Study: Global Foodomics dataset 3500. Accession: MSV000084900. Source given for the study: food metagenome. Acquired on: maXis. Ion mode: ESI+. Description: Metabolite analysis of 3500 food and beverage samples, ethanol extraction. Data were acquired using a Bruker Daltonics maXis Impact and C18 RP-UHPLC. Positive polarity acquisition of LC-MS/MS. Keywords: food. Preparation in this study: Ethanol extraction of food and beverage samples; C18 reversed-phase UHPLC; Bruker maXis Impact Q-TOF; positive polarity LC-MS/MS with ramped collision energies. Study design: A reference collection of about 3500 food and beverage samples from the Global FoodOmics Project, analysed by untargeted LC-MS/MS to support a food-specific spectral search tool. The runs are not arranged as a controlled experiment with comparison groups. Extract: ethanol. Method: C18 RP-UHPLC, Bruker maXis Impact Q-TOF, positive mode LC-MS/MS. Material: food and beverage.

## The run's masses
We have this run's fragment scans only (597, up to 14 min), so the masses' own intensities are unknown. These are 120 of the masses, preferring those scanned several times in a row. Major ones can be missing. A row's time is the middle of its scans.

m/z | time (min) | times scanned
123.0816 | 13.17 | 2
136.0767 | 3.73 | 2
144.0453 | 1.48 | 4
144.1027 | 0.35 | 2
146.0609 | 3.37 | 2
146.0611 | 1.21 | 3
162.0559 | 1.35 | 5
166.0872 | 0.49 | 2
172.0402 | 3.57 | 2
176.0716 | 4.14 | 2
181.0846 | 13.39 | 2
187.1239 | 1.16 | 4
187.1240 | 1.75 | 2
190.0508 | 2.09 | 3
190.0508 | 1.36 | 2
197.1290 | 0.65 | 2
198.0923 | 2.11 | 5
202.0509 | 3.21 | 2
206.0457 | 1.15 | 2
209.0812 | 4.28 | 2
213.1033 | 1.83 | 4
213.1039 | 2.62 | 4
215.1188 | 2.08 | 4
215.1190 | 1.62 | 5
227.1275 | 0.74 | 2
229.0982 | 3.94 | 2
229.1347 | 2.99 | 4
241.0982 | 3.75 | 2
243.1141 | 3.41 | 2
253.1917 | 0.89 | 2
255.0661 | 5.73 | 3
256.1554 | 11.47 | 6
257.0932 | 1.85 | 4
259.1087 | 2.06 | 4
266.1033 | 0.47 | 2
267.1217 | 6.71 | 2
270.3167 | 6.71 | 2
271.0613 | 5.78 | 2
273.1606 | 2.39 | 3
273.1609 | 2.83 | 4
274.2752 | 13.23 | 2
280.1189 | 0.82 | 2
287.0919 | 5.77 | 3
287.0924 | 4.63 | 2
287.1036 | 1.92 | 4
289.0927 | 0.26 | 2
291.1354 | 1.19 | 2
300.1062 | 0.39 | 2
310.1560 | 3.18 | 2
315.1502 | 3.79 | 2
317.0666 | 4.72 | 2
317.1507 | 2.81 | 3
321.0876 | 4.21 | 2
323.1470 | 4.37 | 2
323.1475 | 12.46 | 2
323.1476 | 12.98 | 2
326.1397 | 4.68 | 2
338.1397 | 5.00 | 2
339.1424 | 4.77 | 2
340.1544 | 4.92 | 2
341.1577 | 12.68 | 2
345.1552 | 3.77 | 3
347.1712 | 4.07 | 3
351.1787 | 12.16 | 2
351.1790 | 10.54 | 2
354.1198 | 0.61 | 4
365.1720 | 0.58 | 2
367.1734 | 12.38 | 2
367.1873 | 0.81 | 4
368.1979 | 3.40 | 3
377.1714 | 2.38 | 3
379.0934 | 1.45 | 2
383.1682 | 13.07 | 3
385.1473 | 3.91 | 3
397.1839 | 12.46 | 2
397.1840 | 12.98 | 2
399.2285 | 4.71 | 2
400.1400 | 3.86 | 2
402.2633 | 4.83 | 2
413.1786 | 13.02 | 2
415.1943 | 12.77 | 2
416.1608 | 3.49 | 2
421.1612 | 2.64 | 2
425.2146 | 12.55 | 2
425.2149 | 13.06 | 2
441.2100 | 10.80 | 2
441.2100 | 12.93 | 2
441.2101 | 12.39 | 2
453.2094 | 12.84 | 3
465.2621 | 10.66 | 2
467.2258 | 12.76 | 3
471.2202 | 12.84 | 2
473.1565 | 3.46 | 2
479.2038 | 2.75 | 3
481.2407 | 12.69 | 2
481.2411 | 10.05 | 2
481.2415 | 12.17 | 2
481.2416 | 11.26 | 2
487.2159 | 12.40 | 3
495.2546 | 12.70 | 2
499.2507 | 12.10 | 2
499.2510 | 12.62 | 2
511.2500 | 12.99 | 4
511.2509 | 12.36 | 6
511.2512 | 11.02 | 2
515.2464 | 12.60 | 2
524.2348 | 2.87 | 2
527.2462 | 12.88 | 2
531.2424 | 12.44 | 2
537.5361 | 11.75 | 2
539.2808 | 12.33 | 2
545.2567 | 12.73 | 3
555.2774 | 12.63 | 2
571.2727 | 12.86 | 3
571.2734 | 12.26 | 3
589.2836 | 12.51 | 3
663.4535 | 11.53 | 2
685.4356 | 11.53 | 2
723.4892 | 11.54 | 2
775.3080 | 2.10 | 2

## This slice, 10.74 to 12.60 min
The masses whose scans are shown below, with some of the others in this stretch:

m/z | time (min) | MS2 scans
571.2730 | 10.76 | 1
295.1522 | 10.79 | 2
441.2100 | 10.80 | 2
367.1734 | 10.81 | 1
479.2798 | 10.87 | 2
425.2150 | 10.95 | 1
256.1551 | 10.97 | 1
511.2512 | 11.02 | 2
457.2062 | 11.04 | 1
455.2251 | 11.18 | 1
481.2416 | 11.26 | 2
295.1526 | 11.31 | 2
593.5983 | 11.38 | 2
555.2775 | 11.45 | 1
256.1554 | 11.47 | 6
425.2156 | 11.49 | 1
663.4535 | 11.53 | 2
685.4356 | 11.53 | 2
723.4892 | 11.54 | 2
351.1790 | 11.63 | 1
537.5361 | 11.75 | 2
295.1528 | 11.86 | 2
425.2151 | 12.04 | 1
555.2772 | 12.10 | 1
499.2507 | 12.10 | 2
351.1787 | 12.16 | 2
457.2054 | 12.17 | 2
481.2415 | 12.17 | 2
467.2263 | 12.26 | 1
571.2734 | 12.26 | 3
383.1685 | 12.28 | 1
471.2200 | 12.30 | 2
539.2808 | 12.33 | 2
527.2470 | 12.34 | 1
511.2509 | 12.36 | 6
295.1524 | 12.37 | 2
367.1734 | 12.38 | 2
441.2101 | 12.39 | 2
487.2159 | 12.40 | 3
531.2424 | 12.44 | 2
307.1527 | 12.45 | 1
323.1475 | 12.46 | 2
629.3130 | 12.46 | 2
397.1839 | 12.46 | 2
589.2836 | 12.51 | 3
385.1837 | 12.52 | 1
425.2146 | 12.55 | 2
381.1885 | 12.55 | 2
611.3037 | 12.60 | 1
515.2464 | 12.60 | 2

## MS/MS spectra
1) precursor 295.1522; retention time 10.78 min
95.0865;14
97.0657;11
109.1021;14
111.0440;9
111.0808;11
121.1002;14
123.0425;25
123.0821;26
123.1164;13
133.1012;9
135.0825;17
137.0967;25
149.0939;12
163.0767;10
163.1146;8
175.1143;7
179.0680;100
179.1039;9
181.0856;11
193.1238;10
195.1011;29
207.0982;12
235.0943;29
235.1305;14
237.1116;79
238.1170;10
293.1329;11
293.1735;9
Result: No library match. Ranked ion formulas (unconfirmed): C14H22F3O3+ 0.12. Losses from the precursor: C2H4O2 to 235.1305, C6H10O4 to 149.0939. Small ions: 123.0821 C8H11O+, 109.1021 C8H13+, 95.0865 C7H11+.

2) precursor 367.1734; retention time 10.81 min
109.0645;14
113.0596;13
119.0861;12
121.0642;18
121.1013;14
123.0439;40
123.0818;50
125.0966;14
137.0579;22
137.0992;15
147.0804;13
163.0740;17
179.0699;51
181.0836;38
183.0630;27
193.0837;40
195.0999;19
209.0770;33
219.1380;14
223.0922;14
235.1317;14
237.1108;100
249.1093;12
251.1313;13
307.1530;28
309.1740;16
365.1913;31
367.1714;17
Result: Ion formula probably C17H28NaO7+. The call may need more than this one scan. Estimated probability 0.60.
Assigned peaks:
- m/z 367.1714 C17H28NaO7+ precursor
- m/z 307.1530 C15H24NaO5+ (loss of C2H4O2)
- m/z 237.1108 C11H18NaO4+
- m/z 235.1317 C12H20NaO3+
- m/z 195.0999 C9H16NaO3+
- m/z 193.0837 C9H14NaO3+
- m/z 183.0630 C7H12NaO4+
- m/z 181.0836 C8H14NaO3+
- m/z 179.0699 C8H12NaO3+
- m/z 163.0740 C8H12NaO2+
- m/z 147.0804 C10H11O+
- m/z 137.0579 C6H10NaO2+
- m/z 125.0966 C8H13O+
- m/z 123.0818 C8H11O+
- m/z 123.0439 C7H7O2+
- m/z 121.1013 C9H13+
- m/z 121.0642 C6H10NaO+
- m/z 119.0861 C9H11+
- m/z 113.0596 C6H9O2+
- m/z 109.0645 C7H9O+

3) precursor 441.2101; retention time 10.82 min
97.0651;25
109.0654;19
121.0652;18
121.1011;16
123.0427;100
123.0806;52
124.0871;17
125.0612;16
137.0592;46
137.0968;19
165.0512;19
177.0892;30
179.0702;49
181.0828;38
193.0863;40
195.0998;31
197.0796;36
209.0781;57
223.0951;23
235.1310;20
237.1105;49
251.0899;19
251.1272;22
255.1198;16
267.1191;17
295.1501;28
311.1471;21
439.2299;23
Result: Ion formula probably C20H34NaO9+. A better scan would help confirm this. Estimated probability 0.78.
Assigned peaks:
- m/z 311.1471 C14H24NaO6+
- m/z 251.1272 C12H20NaO4+
- m/z 251.0899 C11H16NaO5+
- m/z 237.1105 C11H18NaO4+
- m/z 235.1310 C12H20NaO3+
- m/z 223.0951 C10H16NaO4+
- m/z 197.0796 C8H14NaO4+
- m/z 195.0998 C9H16NaO3+
- m/z 193.0863 C11H13O3+
- m/z 179.0702 C8H12NaO3+
- m/z 177.0892 C9H14NaO2+
- m/z 137.0968 C9H13O+
- m/z 137.0592 C6H10NaO2+
- m/z 125.0612 C7H9O2+
- m/z 123.0806 C8H11O+
- m/z 123.0427 C5H8NaO2+
- m/z 121.1011 C9H13+
- m/z 121.0652 C8H9O+
- m/z 109.0654 C7H9O+
- m/z 97.0651 C6H9O+

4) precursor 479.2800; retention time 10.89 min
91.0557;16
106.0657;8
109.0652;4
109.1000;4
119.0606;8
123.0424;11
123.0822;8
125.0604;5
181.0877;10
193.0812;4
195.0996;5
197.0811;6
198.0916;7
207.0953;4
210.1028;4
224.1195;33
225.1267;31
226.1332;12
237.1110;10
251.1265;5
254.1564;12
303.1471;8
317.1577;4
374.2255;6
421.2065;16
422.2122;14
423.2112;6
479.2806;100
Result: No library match. Formula: undetermined. Small ions: 123.0822 C8H11O+, 119.0606 C7H7N2+, 106.0657 C7H8N+, 91.0557 C7H7+. Possible markers: 91.0557 (benzyl or tropylium).

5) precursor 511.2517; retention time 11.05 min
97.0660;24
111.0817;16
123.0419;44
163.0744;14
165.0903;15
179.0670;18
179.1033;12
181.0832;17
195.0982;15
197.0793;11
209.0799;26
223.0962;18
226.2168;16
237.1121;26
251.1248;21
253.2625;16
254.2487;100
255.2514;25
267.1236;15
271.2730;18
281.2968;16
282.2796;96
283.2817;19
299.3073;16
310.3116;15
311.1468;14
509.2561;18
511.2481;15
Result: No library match. Formula: undetermined. Small ions: 111.0817 C7H11O+, 97.0660 C6H9O+.

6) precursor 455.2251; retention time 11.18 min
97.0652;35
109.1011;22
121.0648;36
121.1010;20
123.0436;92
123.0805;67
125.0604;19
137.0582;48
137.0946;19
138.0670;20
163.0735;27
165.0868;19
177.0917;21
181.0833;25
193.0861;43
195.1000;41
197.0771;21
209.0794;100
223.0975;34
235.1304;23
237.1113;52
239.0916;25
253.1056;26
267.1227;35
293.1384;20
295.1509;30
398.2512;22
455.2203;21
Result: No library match. Formula: undetermined.

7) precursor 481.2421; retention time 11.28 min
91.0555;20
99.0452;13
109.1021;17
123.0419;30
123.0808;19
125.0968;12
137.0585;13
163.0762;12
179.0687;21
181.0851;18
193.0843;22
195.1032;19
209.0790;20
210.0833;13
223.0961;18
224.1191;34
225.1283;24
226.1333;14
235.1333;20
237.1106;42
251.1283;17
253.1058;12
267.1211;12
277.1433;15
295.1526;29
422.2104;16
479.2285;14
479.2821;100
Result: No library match. Formula: undetermined. Small ions: 109.1021 C8H13+, 99.0452 C5H7O2+, 91.0555 C7H7+. Possible markers: 91.0555 (benzyl or tropylium).

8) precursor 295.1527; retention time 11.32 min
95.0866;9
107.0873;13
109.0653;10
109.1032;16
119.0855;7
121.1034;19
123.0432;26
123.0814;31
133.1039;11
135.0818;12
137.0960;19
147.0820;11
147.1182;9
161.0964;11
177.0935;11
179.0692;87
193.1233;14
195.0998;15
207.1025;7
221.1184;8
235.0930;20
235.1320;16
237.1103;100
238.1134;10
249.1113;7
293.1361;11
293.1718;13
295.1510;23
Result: Ion formula probably C14H24NaO5+. A better scan would help confirm this. Estimated probability 0.77.
Assigned peaks:
- m/z 295.1510 C14H24NaO5+ precursor
- m/z 249.1113 C12H18NaO4+ (loss of C2H6O)
- m/z 237.1103 C11H18NaO4+ (loss of C3H6O)
- m/z 235.1320 C12H20NaO3+ (loss of C2H4O2)
- m/z 221.1184 C13H17O3+
- m/z 207.1025 C12H15O3+
- m/z 195.0998 C9H16NaO3+
- m/z 193.1233 C12H17O2+
- m/z 179.0692 C8H12NaO3+
- m/z 161.0964 C11H13O+
- m/z 147.1182 C11H15+
- m/z 147.0820 C10H11O+
- m/z 137.0960 C9H13O+
- m/z 135.0818 C9H11O+
- m/z 123.0814 C8H11O+
- m/z 123.0432 C5H8NaO2+
- m/z 119.0855 C9H11+
- m/z 109.0653 C7H9O+
- m/z 107.0873 C8H11+
- m/z 95.0866 C7H11+
Chance of each structure for C14H24O5 [M+Na]+:
- 1,2-bis[(4S)-2,2-dimethyl-1,3-dioxolan-4-yl]but-3-en-2-ol, C=CC(O)(CC1COC(C)(C)O1)C1COC(C)(C)O1 0.12
- not listed 0.88

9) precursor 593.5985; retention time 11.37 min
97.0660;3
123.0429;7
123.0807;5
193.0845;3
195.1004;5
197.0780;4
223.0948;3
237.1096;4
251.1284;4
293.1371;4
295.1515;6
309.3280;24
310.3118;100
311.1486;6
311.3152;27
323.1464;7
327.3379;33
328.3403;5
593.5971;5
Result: [M+H]+ of C38H76N2O2; probably CCCCCCCCCCCCCCCCCC(=O)NCCNC(=O)CCCCCCCCCCCCCCCCC or a near isomer. Estimated probability 0.72. Likely class: Fatty Acyls.
Assigned peaks:
- m/z 593.5971 C38H77N2O2+ precursor
- m/z 327.3379 C20H43N2O+
- m/z 310.3118 C20H40NO+
- m/z 309.3280 C20H41N2+
- m/z 123.0807 C8H11O+

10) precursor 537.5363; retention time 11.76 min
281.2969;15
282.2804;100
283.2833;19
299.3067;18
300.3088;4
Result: [M+H]+ of C34H68N2O2; a weak lead is N-[2-(hexadecanoylamino)ethyl]hexadecanamide, CCCCCCCCCCCCCCCC(=O)NCCNC(=O)CCCCCCCCCCCCCCC or something close to it. Estimated probability 0.68.
Assigned peaks:
- m/z 299.3067 C18H39N2O+
- m/z 282.2804 C18H36NO+
- m/z 281.2969 C18H37N2+

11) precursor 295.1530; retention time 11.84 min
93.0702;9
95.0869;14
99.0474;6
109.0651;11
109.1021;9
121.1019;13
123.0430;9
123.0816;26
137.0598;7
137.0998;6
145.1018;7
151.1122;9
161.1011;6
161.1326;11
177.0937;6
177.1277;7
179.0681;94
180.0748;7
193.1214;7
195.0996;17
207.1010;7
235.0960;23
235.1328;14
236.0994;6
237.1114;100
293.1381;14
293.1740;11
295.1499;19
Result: Ion formula probably C14H24NaO5+. A better scan would help confirm this. Estimated probability 0.76.
Assigned peaks:
- m/z 237.1114 C11H18NaO4+ (loss of C3H6O)
- m/z 235.1328 C12H20NaO3+ (loss of C2H4O2)
- m/z 235.0960 C11H16NaO4+ (loss of C3H8O)
- m/z 207.1010 C10H16NaO3+ (loss of C4H8O2)
- m/z 195.0996 C9H16NaO3+
- m/z 193.1214 C10H18NaO2+
- m/z 179.0681 C8H12NaO3+
- m/z 177.1277 C12H17O+
- m/z 161.1326 C12H17+
- m/z 151.1122 C10H15O+
- m/z 145.1018 C11H13+
- m/z 137.0598 C8H9O2+
- m/z 123.0816 C8H11O+
- m/z 123.0430 C5H8NaO2+
- m/z 121.1019 C9H13+
- m/z 109.1021 C8H13+
- m/z 109.0651 C7H9O+
- m/z 95.0869 C7H11+
- m/z 93.0702 C7H9+
Chance of each structure for C14H24O5 [M+Na]+:
- 1,2-bis[(4S)-2,2-dimethyl-1,3-dioxolan-4-yl]but-3-en-2-ol, C=CC(O)(CC1COC(C)(C)O1)C1COC(C)(C)O1 0.12
- not listed 0.88

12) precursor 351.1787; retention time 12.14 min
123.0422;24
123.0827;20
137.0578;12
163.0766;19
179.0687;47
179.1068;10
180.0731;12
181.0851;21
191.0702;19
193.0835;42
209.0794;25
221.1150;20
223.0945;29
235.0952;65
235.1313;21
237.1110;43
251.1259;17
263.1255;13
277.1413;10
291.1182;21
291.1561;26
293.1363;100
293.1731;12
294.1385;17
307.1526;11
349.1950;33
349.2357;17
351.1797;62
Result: Likely formula C17H28O6 ([M+Na]+, ion C17H28NaO6+). Estimated probability 0.80.
Assigned peaks:
- m/z 351.1797 C17H28NaO6+ precursor
- m/z 307.1526 C15H24NaO5+ (loss of C2H4O)
- m/z 293.1731 C15H26NaO4+ (loss of C2H2O2)
- m/z 293.1363 C14H22NaO5+ (loss of C3H6O)
- m/z 277.1413 C14H22NaO4+ (loss of C3H6O2)
- m/z 263.1255 C13H20NaO4+ (loss of C4H8O2)
- m/z 251.1259 C12H20NaO4+
- m/z 237.1110 C11H18NaO4+
- m/z 235.1313 C12H20NaO3+
- m/z 235.0952 C11H16NaO4+
- m/z 223.0945 C10H16NaO4+
- m/z 221.1150 C11H18NaO3+
- m/z 209.0794 C9H14NaO4+
- m/z 193.0835 C9H14NaO3+
- m/z 181.0851 C8H14NaO3+
- m/z 179.1068 C11H15O2+
- m/z 179.0687 C8H12NaO3+
- m/z 163.0766 C10H11O2+
- m/z 137.0578 C6H10NaO2+
- m/z 123.0422 C5H8NaO2+

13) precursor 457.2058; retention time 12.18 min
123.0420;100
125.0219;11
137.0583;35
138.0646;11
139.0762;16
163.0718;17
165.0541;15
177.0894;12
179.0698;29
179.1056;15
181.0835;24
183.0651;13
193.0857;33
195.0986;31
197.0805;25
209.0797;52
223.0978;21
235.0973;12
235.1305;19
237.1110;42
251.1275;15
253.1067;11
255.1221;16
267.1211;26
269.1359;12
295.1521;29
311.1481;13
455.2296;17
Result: Likely formula C20H34O10 ([M+Na]+, ion C20H34NaO10+). Estimated probability 0.83.
Assigned peaks:
- m/z 311.1481 C14H24NaO6+
- m/z 295.1521 C14H24NaO5+
- m/z 269.1359 C12H22NaO5+
- m/z 267.1211 C12H20NaO5+
- m/z 255.1221 C11H20NaO5+
- m/z 253.1067 C11H18NaO5+
- m/z 251.1275 C12H20NaO4+
- m/z 237.1110 C11H18NaO4+
- m/z 235.1305 C12H20NaO3+
- m/z 235.0973 C13H15O4+
- m/z 223.0978 C12H15O4+
- m/z 209.0797 C9H14NaO4+
- m/z 197.0805 C8H14NaO4+
- m/z 193.0857 C9H14NaO3+
- m/z 181.0835 C8H14NaO3+
- m/z 179.1056 C9H16NaO2+
- m/z 179.0698 C8H12NaO3+
- m/z 177.0894 C9H14NaO2+
- m/z 165.0541 C7H10NaO3+
- m/z 139.0762 C8H11O2+
- m/z 137.0583 C6H10NaO2+
- m/z 125.0219 C4H6NaO3+
- m/z 123.0420 C5H8NaO2+

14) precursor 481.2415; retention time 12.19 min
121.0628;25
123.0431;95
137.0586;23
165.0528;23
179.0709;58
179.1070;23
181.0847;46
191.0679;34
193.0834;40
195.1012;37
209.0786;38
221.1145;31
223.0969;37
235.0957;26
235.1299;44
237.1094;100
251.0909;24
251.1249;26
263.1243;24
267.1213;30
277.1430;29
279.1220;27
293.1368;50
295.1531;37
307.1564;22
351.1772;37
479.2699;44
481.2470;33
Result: Likely formula C23H38O9 ([M+Na]+, ion C23H38NaO9+). Estimated probability 0.77.
Assigned peaks:
- m/z 481.2470 C23H38NaO9+ precursor
- m/z 307.1564 C17H23O5+
- m/z 295.1531 C14H24NaO5+
- m/z 293.1368 C14H22NaO5+
- m/z 279.1220 C13H20NaO5+
- m/z 277.1430 C14H22NaO4+
- m/z 267.1213 C12H20NaO5+
- m/z 251.0909 C11H16NaO5+
- m/z 235.0957 C11H16NaO4+
- m/z 209.0786 C9H14NaO4+
- m/z 195.1012 C9H16NaO3+
- m/z 191.0679 C9H12NaO3+
- m/z 181.0847 C8H14NaO3+
- m/z 179.1070 C11H15O2+
- m/z 179.0709 C10H11O3+
- m/z 165.0528 C7H10NaO3+
- m/z 137.0586 C6H10NaO2+
- m/z 123.0431 C5H8NaO2+
- m/z 121.0628 C6H10NaO+

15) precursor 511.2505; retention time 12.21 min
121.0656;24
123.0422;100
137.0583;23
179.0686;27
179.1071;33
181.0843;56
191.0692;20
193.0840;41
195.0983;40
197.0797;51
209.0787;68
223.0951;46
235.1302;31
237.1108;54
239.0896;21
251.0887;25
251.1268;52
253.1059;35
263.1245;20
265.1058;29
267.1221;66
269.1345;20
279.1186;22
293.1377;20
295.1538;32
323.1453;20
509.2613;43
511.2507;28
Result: Ion formula probably C22H35N6O8+. The call may need more than this one scan. Estimated probability 0.66.
Assigned peaks:
- m/z 511.2507 C22H35N6O8+ precursor
- m/z 263.1245 C10H19N2O6+
- m/z 197.0797 C6H9N6O2+
- m/z 195.0983 C6H15N2O5+
- m/z 191.0692 C7H7N6O+
- m/z 179.1071 C11H15O2+
- m/z 121.0656 C8H9O+

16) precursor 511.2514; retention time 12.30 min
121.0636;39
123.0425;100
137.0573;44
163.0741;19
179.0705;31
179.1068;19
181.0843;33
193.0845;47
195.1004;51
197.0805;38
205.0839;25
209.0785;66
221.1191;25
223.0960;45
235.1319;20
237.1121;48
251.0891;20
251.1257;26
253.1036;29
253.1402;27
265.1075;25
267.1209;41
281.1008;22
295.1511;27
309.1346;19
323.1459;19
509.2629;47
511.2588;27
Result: Ion formula probably C22H35N6O8+. The call may need more than this one scan. Estimated probability 0.71.
Assigned peaks:
- m/z 511.2588 C22H35N6O8+ precursor
- m/z 323.1459 C12H23N2O8+
- m/z 295.1511 C11H23N2O7+
- m/z 253.1402 C9H21N2O6+
- m/z 223.0960 C8H11N6O2+
- m/z 221.1191 C13H17O3+
- m/z 195.1004 C7H11N6O+
- m/z 179.0705 C10H11O3+
- m/z 163.0741 C6H7N6+
- m/z 121.0636 C6H7N3+•
Chance of each structure for C22H34N6O8 [M+H]+:
- CC(NC(=O)C1CCCN1C(=O)CNC(=O)C1CC(O)CN1C(=O)C1CCCN1C(=O)CN)C(=O)O 0.45
- not listed 0.55

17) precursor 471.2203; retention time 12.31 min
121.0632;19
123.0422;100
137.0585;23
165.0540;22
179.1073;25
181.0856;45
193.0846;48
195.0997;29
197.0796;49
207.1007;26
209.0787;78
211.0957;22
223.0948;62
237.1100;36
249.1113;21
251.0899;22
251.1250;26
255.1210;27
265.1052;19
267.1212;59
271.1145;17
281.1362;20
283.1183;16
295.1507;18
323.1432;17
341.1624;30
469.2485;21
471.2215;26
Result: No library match. Formula: undetermined.

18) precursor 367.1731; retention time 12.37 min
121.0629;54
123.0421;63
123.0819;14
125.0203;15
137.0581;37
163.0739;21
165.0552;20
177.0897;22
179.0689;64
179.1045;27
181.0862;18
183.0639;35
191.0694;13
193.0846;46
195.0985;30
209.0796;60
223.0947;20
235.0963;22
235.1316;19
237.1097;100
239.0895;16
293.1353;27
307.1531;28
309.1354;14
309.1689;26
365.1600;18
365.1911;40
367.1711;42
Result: Ion formula probably C17H28NaO7+. The call may need more than this one scan. Estimated probability 0.64.
Assigned peaks:
- m/z 367.1711 C17H28NaO7+ precursor
- m/z 309.1689 C15H26NaO5+ (loss of C2H2O2)
- m/z 307.1531 C15H24NaO5+ (loss of C2H4O2)
- m/z 239.0895 C10H16NaO5+
- m/z 237.1097 C11H18NaO4+
- m/z 235.1316 C12H20NaO3+
- m/z 235.0963 C11H16NaO4+
- m/z 223.0947 C10H16NaO4+
- m/z 209.0796 C9H14NaO4+
- m/z 193.0846 C9H14NaO3+
- m/z 191.0694 C9H12NaO3+
- m/z 183.0639 C7H12NaO4+
- m/z 181.0862 C10H13O3+
- m/z 179.1045 C9H16NaO2+
- m/z 179.0689 C8H12NaO3+
- m/z 177.0897 C9H14NaO2+
- m/z 165.0552 C9H9O3+
- m/z 163.0739 C8H12NaO2+
- m/z 137.0581 C6H10NaO2+
- m/z 123.0819 C8H11O+
- m/z 123.0421 C5H8NaO2+
- m/z 121.0629 C6H10NaO+

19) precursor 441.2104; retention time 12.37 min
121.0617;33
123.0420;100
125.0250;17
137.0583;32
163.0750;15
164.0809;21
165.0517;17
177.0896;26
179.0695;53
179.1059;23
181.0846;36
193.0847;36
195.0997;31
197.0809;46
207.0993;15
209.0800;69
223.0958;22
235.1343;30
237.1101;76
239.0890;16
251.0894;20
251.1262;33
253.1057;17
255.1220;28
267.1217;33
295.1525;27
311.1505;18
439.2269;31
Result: Likely formula C20H34O9 ([M+Na]+, ion C20H34NaO9+). A better scan would help confirm this. Estimated probability 0.80.
Assigned peaks:
- m/z 295.1525 C14H24NaO5+
- m/z 267.1217 C12H20NaO5+
- m/z 255.1220 C11H20NaO5+
- m/z 253.1057 C11H18NaO5+
- m/z 251.1262 C12H20NaO4+
- m/z 251.0894 C11H16NaO5+
- m/z 239.0890 C10H16NaO5+
- m/z 237.1101 C11H18NaO4+
- m/z 235.1343 C14H19O3+
- m/z 223.0958 C10H16NaO4+
- m/z 209.0800 C9H14NaO4+
- m/z 207.0993 C10H16NaO3+
- m/z 195.0997 C9H16NaO3+
- m/z 193.0847 C9H14NaO3+
- m/z 181.0846 C8H14NaO3+
- m/z 179.1059 C9H16NaO2+
- m/z 179.0695 C8H12NaO3+
- m/z 177.0896 C9H14NaO2+
- m/z 163.0750 C8H12NaO2+
- m/z 137.0583 C6H10NaO2+
- m/z 125.0250 C6H5O3+
- m/z 123.0420 C5H8NaO2+

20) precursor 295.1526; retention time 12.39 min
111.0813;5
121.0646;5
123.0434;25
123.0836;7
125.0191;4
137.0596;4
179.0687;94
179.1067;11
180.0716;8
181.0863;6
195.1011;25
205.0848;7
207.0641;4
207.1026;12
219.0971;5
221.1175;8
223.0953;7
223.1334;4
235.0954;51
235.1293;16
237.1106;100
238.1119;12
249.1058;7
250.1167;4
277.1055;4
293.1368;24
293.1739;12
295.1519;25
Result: Ion formula probably C14H24NaO5+. Estimated probability 0.80.
Assigned peaks:
- m/z 295.1519 C14H24NaO5+ precursor
- m/z 237.1106 C11H18NaO4+ (loss of C3H6O)
- m/z 235.0954 C11H16NaO4+ (loss of C3H8O)
- m/z 223.0953 C10H16NaO4+ (loss of C4H8O)
- m/z 207.1026 C12H15O3+
- m/z 205.0848 C10H14NaO3+ (loss of C4H10O2)
- m/z 195.1011 C9H16NaO3+
- m/z 181.0863 C10H13O3+
- m/z 179.1067 C11H15O2+
- m/z 179.0687 C8H12NaO3+
- m/z 137.0596 C8H9O2+
- m/z 123.0434 C5H8NaO2+
- m/z 121.0646 C8H9O+
- m/z 111.0813 C7H11O+
Chance of each structure for C14H24O5 [M+Na]+:
- 1,2-bis[(4S)-2,2-dimethyl-1,3-dioxolan-4-yl]but-3-en-2-ol, C=CC(O)(CC1COC(C)(C)O1)C1COC(C)(C)O1 0.16
- not listed 0.84

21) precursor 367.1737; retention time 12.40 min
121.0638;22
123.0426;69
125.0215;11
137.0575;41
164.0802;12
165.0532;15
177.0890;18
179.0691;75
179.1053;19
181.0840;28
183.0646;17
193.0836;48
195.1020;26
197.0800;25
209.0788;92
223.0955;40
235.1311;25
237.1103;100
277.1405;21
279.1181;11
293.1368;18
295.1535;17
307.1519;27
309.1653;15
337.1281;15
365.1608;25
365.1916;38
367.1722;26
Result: Ion formula probably C17H28NaO7+. The call may need more than this one scan. Estimated probability 0.69.
Assigned peaks:
- m/z 367.1722 C17H28NaO7+ precursor
- m/z 337.1281 C15H22NaO7+ (loss of C2H6)
- m/z 307.1519 C15H24NaO5+ (loss of C2H4O2)
- m/z 295.1535 C14H24NaO5+ (loss of C3H4O2)
- m/z 293.1368 C14H22NaO5+ (loss of C3H6O2)
- m/z 237.1103 C11H18NaO4+
- m/z 235.1311 C12H20NaO3+
- m/z 223.0955 C10H16NaO4+
- m/z 209.0788 C9H14NaO4+
- m/z 197.0800 C8H14NaO4+
- m/z 195.1020 C11H15O3+
- m/z 193.0836 C9H14NaO3+
- m/z 183.0646 C7H12NaO4+
- m/z 181.0840 C8H14NaO3+
- m/z 179.1053 C9H16NaO2+
- m/z 179.0691 C8H12NaO3+
- m/z 177.0890 C9H14NaO2+
- m/z 165.0532 C7H10NaO3+
- m/z 137.0575 C6H10NaO2+
- m/z 125.0215 C4H6NaO3+
- m/z 123.0426 C5H8NaO2+
- m/z 121.0638 C6H10NaO+

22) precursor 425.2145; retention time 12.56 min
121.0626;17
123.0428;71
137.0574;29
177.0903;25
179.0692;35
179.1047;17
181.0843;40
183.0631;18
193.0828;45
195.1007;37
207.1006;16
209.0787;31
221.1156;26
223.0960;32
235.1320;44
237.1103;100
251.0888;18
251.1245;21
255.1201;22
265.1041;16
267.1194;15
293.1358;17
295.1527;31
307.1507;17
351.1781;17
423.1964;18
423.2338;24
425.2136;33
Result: Likely formula C20H34O8 ([M+Na]+, ion C20H34NaO8+). A better scan would help confirm this. Estimated probability 0.86.
Assigned peaks:
- m/z 425.2136 C20H34NaO8+ precursor
- m/z 351.1781 C17H28NaO6+ (loss of C3H6O2)
- m/z 295.1527 C14H24NaO5+
- m/z 237.1103 C11H18NaO4+
- m/z 235.1320 C12H20NaO3+
- m/z 223.0960 C10H16NaO4+
- m/z 221.1156 C11H18NaO3+
- m/z 209.0787 C9H14NaO4+
- m/z 207.1006 C10H16NaO3+
- m/z 195.1007 C9H16NaO3+
- m/z 183.0631 C7H12NaO4+
- m/z 181.0843 C8H14NaO3+
- m/z 179.1047 C9H16NaO2+
- m/z 179.0692 C8H12NaO3+
- m/z 177.0903 C9H14NaO2+
- m/z 137.0574 C6H10NaO2+
- m/z 123.0428 C5H8NaO2+
- m/z 121.0626 C6H10NaO+

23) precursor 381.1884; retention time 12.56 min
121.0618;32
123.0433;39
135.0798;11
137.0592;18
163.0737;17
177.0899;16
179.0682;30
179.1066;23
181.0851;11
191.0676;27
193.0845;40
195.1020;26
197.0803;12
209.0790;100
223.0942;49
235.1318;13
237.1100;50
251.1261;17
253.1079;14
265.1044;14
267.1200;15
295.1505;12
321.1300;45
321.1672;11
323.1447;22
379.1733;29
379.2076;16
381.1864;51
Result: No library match. Formula: undetermined. Losses from the precursor: C2H4O2 to 321.1672, C6H10O4 to 235.1318.

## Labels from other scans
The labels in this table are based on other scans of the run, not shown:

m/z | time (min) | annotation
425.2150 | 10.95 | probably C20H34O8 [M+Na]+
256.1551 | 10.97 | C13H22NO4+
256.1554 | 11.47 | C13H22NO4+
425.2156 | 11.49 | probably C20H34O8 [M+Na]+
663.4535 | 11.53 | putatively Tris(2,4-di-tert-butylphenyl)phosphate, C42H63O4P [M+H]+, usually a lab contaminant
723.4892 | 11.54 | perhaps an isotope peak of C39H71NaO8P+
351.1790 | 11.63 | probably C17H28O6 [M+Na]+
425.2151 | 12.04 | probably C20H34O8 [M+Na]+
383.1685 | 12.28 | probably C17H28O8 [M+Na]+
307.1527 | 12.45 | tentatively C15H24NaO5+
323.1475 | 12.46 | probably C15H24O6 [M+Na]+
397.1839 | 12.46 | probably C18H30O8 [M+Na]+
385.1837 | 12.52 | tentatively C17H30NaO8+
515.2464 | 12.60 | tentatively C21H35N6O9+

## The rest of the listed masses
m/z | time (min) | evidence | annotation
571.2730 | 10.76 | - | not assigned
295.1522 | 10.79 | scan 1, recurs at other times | not assigned (perhaps background, or a peak's tail)
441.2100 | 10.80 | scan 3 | tentatively C20H34NaO9+
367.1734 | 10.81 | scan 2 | tentatively C17H28NaO7+
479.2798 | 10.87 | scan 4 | not assigned
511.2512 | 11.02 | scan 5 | not assigned
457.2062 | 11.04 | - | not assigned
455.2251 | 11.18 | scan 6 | not assigned
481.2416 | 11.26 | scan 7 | not assigned
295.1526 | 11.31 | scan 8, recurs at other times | tentatively C14H24NaO5+ (perhaps background, or a peak's tail)
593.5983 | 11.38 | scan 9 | likely CCCCCCCCCCCCCCCCCC(=O)NCCNC(=O)CCCCCCCCCCCCCCCCC or an isomer, C38H76N2O2 [M+H]+, usually a lab contaminant
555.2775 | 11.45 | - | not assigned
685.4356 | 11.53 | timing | probably [M+Na]+ of the molecule that gives 663.4535 (putatively Tris(2,4-di-tert-butylphenyl)phosphate), usually a lab contaminant
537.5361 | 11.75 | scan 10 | tentatively N-[2-(hexadecanoylamino)ethyl]hexadecanamide or an isomer, C34H68N2O2 [M+H]+, usually a lab contaminant
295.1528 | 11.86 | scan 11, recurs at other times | tentatively C14H24NaO5+ (perhaps background, or a peak's tail)
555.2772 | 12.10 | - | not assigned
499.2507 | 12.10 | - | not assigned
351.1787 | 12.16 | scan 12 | probably C17H28O6 [M+Na]+
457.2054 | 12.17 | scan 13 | probably C20H34O10 [M+Na]+
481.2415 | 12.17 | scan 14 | probably C23H38O9 [M+Na]+
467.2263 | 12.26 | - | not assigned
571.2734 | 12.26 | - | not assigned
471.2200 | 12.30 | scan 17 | not assigned
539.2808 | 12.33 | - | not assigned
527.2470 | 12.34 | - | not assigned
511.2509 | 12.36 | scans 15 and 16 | tentatively C22H35N6O8+
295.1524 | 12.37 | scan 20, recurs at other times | tentatively C14H24NaO5+ (perhaps background, or a peak's tail)
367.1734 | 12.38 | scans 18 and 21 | tentatively C17H28NaO7+
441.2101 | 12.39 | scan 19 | probably C20H34O9 [M+Na]+
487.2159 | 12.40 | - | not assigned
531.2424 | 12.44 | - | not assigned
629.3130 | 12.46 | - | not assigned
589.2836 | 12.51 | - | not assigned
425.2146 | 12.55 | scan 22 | probably C20H34O8 [M+Na]+
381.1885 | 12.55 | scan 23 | not assigned
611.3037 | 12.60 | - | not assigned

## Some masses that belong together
- At 11.53 min, 2 masses probably come from one molecule, putatively Tris(2,4-di-tert-butylphenyl)phosphate (C42H63O4P), usually a lab contaminant: 663.4535 [M+H]+ and 685.4356 [M+Na]+.